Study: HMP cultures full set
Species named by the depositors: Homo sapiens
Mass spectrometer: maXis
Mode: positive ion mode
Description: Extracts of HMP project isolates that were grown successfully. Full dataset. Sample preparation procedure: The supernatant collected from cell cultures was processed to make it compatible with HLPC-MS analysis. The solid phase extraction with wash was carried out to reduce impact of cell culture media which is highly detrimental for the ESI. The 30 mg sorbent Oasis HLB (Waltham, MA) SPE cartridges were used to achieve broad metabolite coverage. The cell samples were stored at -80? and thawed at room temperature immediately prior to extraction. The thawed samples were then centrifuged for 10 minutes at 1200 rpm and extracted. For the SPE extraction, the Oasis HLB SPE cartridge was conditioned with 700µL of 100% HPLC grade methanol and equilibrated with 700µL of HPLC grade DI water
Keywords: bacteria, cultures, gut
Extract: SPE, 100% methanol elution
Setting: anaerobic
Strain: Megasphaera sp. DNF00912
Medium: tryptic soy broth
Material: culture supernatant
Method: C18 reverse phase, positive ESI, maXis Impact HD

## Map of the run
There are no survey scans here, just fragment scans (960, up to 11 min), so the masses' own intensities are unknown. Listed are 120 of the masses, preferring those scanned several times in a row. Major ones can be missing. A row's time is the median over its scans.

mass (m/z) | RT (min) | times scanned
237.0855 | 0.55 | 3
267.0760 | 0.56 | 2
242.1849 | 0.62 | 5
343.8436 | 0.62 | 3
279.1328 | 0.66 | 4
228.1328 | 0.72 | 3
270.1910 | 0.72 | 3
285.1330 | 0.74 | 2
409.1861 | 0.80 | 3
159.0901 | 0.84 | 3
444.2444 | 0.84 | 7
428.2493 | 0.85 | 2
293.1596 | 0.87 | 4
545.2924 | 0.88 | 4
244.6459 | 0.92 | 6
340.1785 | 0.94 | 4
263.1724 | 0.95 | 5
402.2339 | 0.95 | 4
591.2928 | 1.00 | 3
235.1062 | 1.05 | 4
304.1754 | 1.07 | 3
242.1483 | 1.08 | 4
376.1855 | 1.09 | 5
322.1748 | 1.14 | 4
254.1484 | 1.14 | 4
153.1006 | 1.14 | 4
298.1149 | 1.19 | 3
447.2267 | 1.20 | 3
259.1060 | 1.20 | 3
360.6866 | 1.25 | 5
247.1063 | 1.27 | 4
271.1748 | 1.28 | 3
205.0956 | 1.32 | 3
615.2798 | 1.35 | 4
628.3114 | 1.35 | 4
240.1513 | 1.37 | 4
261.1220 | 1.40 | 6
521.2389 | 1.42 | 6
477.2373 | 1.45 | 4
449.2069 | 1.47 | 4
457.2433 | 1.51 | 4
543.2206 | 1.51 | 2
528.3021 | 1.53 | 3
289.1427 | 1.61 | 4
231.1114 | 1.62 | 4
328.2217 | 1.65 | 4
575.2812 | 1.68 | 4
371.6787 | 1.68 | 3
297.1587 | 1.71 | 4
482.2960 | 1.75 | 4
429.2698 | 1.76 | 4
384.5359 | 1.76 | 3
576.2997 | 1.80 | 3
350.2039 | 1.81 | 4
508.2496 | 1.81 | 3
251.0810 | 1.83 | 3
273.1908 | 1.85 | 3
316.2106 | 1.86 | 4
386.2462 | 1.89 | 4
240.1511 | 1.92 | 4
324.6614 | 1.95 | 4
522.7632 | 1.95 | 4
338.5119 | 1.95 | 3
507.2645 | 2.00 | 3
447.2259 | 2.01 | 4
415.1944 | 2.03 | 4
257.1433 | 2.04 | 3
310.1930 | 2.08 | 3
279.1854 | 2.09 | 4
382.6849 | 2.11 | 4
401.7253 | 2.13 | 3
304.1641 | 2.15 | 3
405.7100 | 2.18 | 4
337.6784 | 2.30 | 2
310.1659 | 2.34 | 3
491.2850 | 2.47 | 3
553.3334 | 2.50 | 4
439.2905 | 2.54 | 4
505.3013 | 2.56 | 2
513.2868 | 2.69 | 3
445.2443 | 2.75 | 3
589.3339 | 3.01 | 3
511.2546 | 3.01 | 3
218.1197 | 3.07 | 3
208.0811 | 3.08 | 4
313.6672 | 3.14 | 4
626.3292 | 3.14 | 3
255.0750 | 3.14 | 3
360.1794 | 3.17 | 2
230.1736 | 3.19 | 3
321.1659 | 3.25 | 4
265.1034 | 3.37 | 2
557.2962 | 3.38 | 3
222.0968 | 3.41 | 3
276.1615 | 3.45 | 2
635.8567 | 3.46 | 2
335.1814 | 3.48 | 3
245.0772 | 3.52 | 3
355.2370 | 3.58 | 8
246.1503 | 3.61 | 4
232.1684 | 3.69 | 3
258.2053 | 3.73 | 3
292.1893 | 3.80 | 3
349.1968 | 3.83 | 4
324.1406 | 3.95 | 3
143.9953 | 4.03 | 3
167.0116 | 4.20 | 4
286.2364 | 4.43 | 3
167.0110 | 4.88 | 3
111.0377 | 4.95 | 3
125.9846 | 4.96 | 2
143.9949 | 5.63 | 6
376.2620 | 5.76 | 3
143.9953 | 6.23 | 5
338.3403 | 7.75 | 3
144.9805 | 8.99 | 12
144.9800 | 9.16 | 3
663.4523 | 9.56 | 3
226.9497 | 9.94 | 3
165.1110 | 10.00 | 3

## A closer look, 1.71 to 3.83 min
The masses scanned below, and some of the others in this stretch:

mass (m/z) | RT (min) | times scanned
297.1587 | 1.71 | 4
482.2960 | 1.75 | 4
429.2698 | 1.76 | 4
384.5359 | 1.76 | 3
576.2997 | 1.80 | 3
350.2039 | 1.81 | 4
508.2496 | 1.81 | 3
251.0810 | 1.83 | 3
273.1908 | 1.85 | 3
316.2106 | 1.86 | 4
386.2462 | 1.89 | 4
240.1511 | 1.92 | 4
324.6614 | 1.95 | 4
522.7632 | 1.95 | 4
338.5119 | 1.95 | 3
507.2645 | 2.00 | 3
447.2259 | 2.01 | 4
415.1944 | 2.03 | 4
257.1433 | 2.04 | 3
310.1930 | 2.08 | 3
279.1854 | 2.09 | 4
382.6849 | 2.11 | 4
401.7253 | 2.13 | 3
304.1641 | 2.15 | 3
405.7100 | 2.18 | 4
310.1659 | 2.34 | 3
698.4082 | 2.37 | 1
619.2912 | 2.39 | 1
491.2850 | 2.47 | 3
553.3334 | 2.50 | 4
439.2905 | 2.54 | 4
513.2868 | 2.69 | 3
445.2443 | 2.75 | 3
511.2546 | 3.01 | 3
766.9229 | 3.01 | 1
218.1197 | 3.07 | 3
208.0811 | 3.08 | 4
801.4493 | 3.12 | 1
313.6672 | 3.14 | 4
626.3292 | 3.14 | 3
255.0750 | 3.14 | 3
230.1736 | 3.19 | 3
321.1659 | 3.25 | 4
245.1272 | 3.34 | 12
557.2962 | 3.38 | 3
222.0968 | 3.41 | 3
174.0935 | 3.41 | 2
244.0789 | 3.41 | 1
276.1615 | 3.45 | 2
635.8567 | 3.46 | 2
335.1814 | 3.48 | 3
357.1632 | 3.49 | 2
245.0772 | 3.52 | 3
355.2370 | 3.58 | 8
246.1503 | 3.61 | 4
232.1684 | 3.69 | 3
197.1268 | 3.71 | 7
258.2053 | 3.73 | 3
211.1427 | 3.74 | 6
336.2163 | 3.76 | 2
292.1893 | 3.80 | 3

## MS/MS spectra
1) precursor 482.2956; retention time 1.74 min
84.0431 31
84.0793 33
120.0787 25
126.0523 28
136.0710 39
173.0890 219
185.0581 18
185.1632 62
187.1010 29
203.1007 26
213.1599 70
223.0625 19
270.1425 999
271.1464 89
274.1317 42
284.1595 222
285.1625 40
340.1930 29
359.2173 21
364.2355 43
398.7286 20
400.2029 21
C23H40N5O6+; most likely C23H39N5O6 as [M+H]+. No structure assigned.
Peak assignments:
m/z 185.1632 C10H21N2O+
m/z 270.1425 C12H20N3O4+

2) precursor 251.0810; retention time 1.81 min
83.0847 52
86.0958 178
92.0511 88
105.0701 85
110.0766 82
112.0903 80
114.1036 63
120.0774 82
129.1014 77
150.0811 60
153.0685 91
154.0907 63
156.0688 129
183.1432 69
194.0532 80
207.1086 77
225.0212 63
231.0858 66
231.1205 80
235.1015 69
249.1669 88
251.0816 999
C10H16N2NaO2S+; most likely C10H16N2O2S as [M+Na]+. No structure assigned. Likely class: Carboxylic acids and derivatives. Another ion of the same compound would help confirm this.
Peak assignments:
m/z 83.0847 C6H11+
m/z 86.0958 C5H12N+
m/z 92.0511 C3H10NS+
m/z 129.1014 C6H13N2O+
m/z 207.1086 C9H16N2NaO2+ (loss of CS)
m/z 251.0816 precursor

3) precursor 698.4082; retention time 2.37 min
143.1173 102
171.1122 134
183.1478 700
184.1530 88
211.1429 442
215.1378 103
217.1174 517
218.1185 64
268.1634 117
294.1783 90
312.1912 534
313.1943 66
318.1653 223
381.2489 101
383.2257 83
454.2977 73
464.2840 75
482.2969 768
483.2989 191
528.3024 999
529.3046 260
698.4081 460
C32H56N7O10+; most likely C32H55N7O10 as [M+H]+. No structure assigned.
Peak assignments:
m/z 143.1173 C7H15N2O+
m/z 171.1122 C8H15N2O2+
m/z 183.1478 C10H19N2O+
m/z 211.1429 C11H19N2O2+
m/z 215.1378 C10H19N2O3+
m/z 268.1634 C13H22N3O3+
m/z 294.1783 C15H24N3O3+
m/z 381.2489 C24H33N2O2+
m/z 528.3024 C29H42N3O6+
m/z 698.4081 precursor

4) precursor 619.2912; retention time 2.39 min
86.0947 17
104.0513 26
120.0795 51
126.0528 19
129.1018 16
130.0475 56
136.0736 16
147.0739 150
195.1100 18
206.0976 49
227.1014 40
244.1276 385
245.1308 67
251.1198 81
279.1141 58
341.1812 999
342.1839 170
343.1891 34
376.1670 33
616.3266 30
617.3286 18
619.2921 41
C29H43N6O7S+; most likely C29H42N6O7S as [M+H]+. No structure assigned.
Peak assignments:
m/z 206.0976 C12H16NS+
m/z 244.1276 C10H18N3O4+
m/z 619.2921 precursor
Possible structures for C29H42N6O7S [M+H]+ (probability):
CSCCC(N)C(=O)NC(Cc1ccccc1)C(=O)N1CCCC1C(=O)N1CCCC1C(=O)NC(CCC(N)=O)C(=O)O (in silico) (0.22)
none of these (0.78)

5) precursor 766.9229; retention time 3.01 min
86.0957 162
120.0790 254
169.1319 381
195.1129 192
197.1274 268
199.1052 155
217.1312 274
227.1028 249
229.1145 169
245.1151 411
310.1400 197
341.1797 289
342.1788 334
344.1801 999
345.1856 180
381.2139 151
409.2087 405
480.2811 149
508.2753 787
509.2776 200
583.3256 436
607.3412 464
By mass alone: 86.0957 C5H12N+. Commonly read as 86.0957 (leucine or isoleucine immonium), though other structures fit. No confident formula. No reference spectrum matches.

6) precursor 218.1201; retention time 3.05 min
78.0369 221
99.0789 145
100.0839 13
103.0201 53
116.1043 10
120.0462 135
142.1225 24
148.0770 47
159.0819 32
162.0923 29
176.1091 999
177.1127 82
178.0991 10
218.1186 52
Level 4: C10H19NO2S | [M+H]+.
Peak assignments:
m/z 78.0369 C2H8NS+
m/z 99.0789 C6H11O+
m/z 103.0201 C4H7OS+
m/z 120.0462 C4H10NOS+ (loss of C6H10O)
m/z 148.0770 C6H14NOS+ (loss of C4H6O)
m/z 176.1091 C8H18NOS+ (loss of C2H2O)
m/z 218.1186 precursor

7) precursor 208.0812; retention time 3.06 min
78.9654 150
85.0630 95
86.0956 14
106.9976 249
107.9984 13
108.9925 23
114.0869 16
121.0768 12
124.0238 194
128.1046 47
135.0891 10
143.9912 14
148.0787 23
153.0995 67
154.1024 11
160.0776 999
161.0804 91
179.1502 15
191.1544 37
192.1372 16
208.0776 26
C8H18NOS2+; most likely C8H17NOS2 as [M+H]+. No structure assigned.
Peak assignments:
m/z 78.9654 CH3S2+
m/z 85.0630 C5H9O+
m/z 106.9976 C3H7S2+
m/z 124.0238 C3H10NS2+ (loss of C5H8O)
m/z 128.1046 C7H14NO+ (loss of CH4S2)
m/z 160.0776 C7H14NOS+ (loss of CH4S)

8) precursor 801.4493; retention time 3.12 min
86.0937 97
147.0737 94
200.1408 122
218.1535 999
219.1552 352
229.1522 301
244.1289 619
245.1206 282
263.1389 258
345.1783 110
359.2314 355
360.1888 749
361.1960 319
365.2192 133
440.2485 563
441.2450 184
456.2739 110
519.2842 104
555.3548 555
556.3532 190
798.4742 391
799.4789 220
No confident formula. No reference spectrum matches.

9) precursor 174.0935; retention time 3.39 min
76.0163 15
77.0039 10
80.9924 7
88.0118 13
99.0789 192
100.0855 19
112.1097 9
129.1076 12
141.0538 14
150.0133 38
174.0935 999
Best ion formula, uncertain: C8H16NOS+. May be an in-source fragment.
Peak assignments:
m/z 77.0039 C2H5OS+ (loss of C6H11N)
m/z 99.0789 C6H11O+ (loss of C2H5NS)
m/z 174.0935 precursor

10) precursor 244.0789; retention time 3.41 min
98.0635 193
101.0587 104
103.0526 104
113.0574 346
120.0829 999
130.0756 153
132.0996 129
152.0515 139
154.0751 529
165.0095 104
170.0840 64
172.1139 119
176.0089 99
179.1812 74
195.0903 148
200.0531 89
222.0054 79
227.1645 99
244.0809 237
Best ion formula, uncertain: C9H19NNaOS2+. Another ion of the same compound would help confirm this.

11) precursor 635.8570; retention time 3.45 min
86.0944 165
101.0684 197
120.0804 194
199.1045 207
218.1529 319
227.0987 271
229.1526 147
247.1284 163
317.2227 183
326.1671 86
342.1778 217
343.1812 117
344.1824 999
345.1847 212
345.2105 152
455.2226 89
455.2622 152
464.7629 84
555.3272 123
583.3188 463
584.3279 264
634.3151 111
By mass alone: 86.0944 C5H12N+. No confident formula. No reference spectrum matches.

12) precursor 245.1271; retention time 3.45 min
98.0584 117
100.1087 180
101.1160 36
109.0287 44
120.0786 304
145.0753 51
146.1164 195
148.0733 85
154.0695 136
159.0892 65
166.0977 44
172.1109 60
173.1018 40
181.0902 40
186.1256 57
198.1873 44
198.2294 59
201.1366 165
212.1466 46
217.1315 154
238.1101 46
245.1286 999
Precursor loses CO to 217.1315, CO2 to 201.1366. By mass alone: 172.1109 C12H14N+. No confident formula. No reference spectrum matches.

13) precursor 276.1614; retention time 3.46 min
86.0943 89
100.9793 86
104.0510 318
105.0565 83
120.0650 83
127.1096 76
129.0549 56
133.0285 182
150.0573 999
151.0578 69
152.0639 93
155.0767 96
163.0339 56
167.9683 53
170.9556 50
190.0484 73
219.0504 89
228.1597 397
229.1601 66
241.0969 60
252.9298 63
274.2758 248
Likely Met-C8:0, CCCCCCCC(=O)NC(CCSC)C(=O)O or a close isomer (C13H25NO3S, [M+H]+). A better scan would help confirm this.
Peak assignments:
m/z 104.0510 C4H10NS+
m/z 120.0650 C4H10NO3+
m/z 127.1096 C8H15O+
m/z 150.0573 C5H12NO2S+
Possible structures for C13H25NO3S [M+H]+ (probability):
Met-C8:0, CCCCCCCC(=O)NC(CCSC)C(=O)O (0.35)
none of these (0.65)

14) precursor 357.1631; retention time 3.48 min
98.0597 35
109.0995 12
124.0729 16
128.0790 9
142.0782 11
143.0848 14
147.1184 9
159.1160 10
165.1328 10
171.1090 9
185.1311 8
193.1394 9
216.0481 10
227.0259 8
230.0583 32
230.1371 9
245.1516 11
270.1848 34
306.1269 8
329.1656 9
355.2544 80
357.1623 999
C15H30N2NaO2S2+; most likely C15H30N2O2S2 as [M+Na]+. No structure assigned. Another ion of the same compound would help confirm this.
Peak assignments:
m/z 98.0597 C5H8NO+
m/z 109.0995 C8H13+
m/z 124.0729 C5H11NNaO+
m/z 143.0848 C11H11+
m/z 147.1184 C8H19S+
m/z 159.1160 C12H15+
m/z 171.1090 C6H16N2NaO2+
m/z 185.1311 C14H17+
m/z 227.0259 C7H12N2NaOS2+
m/z 329.1656 C14H30N2NaOS2+ (loss of CO)
m/z 357.1623 precursor

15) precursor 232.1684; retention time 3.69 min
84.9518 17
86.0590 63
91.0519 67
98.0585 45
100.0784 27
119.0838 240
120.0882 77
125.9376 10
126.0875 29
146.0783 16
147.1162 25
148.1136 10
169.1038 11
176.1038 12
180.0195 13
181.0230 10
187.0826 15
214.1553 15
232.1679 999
C15H22NO+; most likely C15H21NO as [M+H]+. No structure assigned. A better scan would help confirm this.
Peak assignments:
m/z 86.0590 C4H8NO+
m/z 98.0585 C5H8NO+
m/z 119.0838 C9H11+
m/z 147.1162 C11H15+ (loss of C4H7NO)
m/z 232.1679 precursor

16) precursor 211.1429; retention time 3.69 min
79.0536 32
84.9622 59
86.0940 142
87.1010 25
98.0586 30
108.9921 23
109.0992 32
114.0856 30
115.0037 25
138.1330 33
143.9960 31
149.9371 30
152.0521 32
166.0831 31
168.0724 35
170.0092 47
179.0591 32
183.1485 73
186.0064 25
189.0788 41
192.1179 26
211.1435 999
Ion formula C11H19N2O2+; adduct and structure open.

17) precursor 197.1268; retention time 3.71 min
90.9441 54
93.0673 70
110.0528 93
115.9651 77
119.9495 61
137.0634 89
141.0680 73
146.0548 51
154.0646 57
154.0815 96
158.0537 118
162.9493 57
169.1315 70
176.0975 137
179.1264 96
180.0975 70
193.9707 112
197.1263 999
Best ion formula, uncertain: C10H17N2O2+. A better scan would help confirm this.

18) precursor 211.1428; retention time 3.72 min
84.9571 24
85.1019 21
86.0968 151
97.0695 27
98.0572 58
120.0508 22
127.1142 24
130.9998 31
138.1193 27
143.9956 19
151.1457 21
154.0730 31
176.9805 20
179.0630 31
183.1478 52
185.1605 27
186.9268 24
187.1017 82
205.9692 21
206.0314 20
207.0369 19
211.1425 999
Best ion formula, uncertain: C11H19N2O2+.

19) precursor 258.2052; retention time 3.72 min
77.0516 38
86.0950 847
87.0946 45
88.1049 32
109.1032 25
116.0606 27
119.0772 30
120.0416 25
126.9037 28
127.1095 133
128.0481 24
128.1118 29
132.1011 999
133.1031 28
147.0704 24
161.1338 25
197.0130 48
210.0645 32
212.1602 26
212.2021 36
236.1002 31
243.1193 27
C14H28NO3+; most likely C14H27NO3 as [M+H]+. No structure assigned. Likely class: Carboxylic acids and derivatives. A better scan would help confirm this.
Peak assignments:
m/z 86.0950 C5H12N+
m/z 127.1095 C8H15O+
m/z 132.1011 C6H14NO2+

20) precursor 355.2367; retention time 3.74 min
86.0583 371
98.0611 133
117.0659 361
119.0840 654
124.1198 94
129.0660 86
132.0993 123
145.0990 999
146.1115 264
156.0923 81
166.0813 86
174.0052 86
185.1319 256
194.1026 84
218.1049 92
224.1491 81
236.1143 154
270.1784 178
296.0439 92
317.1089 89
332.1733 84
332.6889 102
C22H31N2O2+; most likely C22H30N2O2 as [M+H]+. No structure assigned.
Peak assignments:
m/z 86.0583 C4H8NO+
m/z 119.0840 C9H11+
m/z 145.0990 C11H13+
m/z 185.1319 C14H17+

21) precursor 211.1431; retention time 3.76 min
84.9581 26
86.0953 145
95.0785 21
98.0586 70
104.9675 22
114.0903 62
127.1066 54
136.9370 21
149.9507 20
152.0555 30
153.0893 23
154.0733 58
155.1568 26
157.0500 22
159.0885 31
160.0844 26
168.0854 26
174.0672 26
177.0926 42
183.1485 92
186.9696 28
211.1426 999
Tentatively Cyclo(proline-leucine), CC(C)CC1NC(=O)C2CCCN2C1=O or a related isomer (C11H18N2O2, [M+H]+).

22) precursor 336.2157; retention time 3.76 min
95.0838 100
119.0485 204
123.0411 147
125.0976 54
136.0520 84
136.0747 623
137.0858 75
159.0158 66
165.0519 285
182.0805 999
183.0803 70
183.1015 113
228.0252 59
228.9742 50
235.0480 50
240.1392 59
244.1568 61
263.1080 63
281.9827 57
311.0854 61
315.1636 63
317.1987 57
Likely C10:0 N-Acyl Tyrosine, CCCCCCCCCC(=O)NC(Cc1ccc(O)cc1)C(=O)O or a close isomer (C19H29NO4, [M+H]+). A better scan would help confirm this.
Peak assignments:
m/z 95.0838 C7H11+
m/z 119.0485 C8H7O+
m/z 136.0747 C8H10NO+
m/z 165.0519 C9H9O3+
m/z 182.0805 C9H12NO3+
m/z 183.1015 C13H13N+•
Possible structures for C19H29NO4 [M+H]+ (probability):
C10:0 N-Acyl Tyrosine, CCCCCCCCCC(=O)NC(Cc1ccc(O)cc1)C(=O)O (0.35)
2-(decanoylamino)-3-hydroxy-3-phenylpropanoic acid, CCCCCCCCCC(=O)NC(C(=O)O)C(O)c1ccccc1 (0.04)
none of these (0.61)

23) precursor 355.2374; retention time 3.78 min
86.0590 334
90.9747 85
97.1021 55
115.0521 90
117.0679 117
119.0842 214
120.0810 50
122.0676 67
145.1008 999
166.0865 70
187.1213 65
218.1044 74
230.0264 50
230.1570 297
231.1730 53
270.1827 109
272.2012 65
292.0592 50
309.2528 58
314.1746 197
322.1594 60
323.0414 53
Best ion formula, uncertain: C22H31N2O2+.
Peak assignments:
m/z 86.0590 C4H8NO+
m/z 115.0521 C9H7+
m/z 117.0679 C9H9+
m/z 119.0842 C9H11+
m/z 145.1008 C11H13+
m/z 187.1213 C12H15N2+
m/z 231.1730 C16H23O+
m/z 270.1827 C18H24NO+ (loss of C4H7NO)

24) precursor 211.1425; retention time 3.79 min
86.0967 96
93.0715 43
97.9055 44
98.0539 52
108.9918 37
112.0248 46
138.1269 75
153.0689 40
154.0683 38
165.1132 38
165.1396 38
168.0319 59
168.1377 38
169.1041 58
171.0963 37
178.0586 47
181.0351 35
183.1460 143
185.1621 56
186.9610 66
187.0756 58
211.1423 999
Ion formula C11H19N2O2+; adduct and structure open.

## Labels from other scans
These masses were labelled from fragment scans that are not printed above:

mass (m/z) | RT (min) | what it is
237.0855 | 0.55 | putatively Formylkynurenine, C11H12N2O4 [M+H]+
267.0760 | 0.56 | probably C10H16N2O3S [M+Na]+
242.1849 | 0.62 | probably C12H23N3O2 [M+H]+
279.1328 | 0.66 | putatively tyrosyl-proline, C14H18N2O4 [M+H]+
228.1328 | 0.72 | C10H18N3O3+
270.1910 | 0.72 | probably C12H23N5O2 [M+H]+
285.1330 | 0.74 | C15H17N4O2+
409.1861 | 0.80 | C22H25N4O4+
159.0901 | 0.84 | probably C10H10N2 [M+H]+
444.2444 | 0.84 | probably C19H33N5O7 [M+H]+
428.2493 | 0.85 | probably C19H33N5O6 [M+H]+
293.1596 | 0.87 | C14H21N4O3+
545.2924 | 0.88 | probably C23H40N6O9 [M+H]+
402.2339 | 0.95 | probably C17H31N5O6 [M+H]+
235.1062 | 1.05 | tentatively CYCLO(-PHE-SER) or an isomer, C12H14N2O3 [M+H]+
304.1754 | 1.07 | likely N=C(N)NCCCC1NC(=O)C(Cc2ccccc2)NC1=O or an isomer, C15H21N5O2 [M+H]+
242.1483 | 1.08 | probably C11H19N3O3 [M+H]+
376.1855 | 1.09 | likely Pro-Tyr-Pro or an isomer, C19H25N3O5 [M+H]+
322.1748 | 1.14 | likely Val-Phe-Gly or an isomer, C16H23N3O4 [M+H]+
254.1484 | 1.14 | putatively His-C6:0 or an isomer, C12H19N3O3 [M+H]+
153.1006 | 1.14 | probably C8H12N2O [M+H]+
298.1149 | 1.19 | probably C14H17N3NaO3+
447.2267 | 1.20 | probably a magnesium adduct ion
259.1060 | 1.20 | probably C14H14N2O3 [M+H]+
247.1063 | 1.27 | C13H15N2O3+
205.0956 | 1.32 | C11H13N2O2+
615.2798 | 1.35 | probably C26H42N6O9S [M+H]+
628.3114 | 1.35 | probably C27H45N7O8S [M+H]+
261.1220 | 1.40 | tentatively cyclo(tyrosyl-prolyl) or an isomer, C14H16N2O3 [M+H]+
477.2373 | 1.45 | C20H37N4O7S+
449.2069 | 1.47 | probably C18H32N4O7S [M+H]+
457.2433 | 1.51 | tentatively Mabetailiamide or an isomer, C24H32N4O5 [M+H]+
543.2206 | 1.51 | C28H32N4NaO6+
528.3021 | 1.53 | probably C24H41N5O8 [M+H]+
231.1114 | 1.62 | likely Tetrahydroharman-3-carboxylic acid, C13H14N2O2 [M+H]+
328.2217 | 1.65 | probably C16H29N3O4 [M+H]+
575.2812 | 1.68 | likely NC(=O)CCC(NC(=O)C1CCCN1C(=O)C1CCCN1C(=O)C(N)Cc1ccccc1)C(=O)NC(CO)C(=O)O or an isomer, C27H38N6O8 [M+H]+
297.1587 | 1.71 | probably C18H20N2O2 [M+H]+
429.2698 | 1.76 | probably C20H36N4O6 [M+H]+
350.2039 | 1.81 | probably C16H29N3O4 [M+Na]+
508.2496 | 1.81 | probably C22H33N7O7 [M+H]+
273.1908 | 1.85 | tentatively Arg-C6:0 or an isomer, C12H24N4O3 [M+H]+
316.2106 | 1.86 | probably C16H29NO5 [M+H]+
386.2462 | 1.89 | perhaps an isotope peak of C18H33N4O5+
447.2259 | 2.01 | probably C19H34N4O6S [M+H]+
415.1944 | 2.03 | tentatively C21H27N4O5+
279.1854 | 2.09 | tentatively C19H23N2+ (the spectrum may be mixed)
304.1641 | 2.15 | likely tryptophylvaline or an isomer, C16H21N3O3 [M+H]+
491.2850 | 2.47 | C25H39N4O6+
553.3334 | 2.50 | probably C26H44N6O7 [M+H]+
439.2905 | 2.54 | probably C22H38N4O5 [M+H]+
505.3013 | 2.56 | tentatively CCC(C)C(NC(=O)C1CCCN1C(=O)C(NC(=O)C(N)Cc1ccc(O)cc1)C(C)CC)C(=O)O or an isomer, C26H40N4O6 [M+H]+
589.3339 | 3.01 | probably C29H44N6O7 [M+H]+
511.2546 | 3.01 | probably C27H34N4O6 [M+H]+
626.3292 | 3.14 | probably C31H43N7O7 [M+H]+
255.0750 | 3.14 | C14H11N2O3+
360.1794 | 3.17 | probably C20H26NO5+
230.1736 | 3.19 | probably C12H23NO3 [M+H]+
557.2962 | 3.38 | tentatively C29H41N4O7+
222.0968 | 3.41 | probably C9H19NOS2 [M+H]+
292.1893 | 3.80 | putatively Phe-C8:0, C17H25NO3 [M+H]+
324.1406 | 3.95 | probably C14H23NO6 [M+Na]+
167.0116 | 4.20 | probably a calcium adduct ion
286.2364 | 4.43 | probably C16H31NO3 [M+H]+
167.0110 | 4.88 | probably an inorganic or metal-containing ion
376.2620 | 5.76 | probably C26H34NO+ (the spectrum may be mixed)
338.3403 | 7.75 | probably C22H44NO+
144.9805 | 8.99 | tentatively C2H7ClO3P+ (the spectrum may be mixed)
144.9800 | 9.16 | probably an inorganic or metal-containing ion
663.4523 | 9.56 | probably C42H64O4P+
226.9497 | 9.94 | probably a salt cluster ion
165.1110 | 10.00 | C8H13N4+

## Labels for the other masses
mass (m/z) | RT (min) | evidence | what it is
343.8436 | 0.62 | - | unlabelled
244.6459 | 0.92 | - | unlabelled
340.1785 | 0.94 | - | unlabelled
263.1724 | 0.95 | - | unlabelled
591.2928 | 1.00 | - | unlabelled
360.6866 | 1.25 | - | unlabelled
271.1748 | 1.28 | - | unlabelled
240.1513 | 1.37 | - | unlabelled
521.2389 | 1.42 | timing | probably [2M+H]+ of the molecule that gives 261.1220 (tentatively cyclo(tyrosyl-prolyl) or an isomer)
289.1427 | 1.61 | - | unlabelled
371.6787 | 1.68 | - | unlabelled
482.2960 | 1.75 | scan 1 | probably C23H39N5O6 [M+H]+
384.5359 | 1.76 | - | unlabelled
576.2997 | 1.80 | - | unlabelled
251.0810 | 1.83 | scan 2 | probably C10H16N2O2S [M+Na]+
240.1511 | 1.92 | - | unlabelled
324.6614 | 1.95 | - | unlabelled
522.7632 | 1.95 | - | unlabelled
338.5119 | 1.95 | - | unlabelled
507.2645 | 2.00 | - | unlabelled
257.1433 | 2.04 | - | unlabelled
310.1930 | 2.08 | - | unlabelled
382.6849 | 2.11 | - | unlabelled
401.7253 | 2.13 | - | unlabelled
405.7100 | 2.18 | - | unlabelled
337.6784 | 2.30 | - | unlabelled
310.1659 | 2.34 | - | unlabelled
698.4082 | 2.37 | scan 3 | probably C32H55N7O10 [M+H]+
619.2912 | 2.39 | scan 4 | probably C29H42N6O7S [M+H]+
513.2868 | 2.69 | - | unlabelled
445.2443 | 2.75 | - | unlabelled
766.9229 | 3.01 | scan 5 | unlabelled
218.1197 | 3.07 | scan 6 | probably C10H19NO2S [M+H]+
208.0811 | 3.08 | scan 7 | probably C8H17NOS2 [M+H]+
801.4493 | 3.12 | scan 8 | unlabelled
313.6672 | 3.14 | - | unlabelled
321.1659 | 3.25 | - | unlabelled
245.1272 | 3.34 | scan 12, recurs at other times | unlabelled (perhaps background, or a peak's tail)
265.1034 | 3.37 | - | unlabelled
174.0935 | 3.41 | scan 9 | tentatively C8H16NOS+
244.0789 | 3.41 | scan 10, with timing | probably [M+Na]+ of the molecule that gives 222.0968 (C9H19NOS2)
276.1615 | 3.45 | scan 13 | likely Met-C8:0 or an isomer, C13H25NO3S [M+H]+
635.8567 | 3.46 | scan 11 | unlabelled
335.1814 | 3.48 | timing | probably [M+H]+ of the molecule that gives 357.1632 (C15H30N2O2S2)
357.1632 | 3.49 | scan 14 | probably C15H30N2O2S2 [M+Na]+
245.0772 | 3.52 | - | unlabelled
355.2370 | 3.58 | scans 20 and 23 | probably C22H30N2O2 [M+H]+
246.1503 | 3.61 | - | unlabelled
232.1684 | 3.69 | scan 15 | probably C15H21NO [M+H]+
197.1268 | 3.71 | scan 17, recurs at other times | tentatively C10H17N2O2+ (perhaps background, or a peak's tail)
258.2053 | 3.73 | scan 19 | probably C14H27NO3 [M+H]+
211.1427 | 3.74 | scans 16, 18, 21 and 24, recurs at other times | tentatively Cyclo(proline-leucine) or an isomer, C11H18N2O2 [M+H]+ (perhaps background, or a peak's tail)
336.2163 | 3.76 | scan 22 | likely C10:0 N-Acyl Tyrosine or an isomer, C19H29NO4 [M+H]+
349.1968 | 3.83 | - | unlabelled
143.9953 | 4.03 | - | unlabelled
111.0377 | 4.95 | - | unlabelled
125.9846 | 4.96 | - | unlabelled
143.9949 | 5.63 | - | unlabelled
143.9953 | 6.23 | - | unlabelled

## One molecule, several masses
- At 1.40 min, 2 masses probably come from one molecule, tentatively cyclo(tyrosyl-prolyl) or an isomer (C14H16N2O3): 261.1220 [M+H]+ and 521.2389 [2M+H]+.
- At 3.41 min, 2 masses probably come from one molecule, C9H19NOS2: 222.0968 [M+H]+ and 244.0789 [M+Na]+.
- At 3.49 min, 2 masses probably come from one molecule, C15H30N2O2S2: 357.1632 [M+Na]+ and 335.1814 [M+H]+.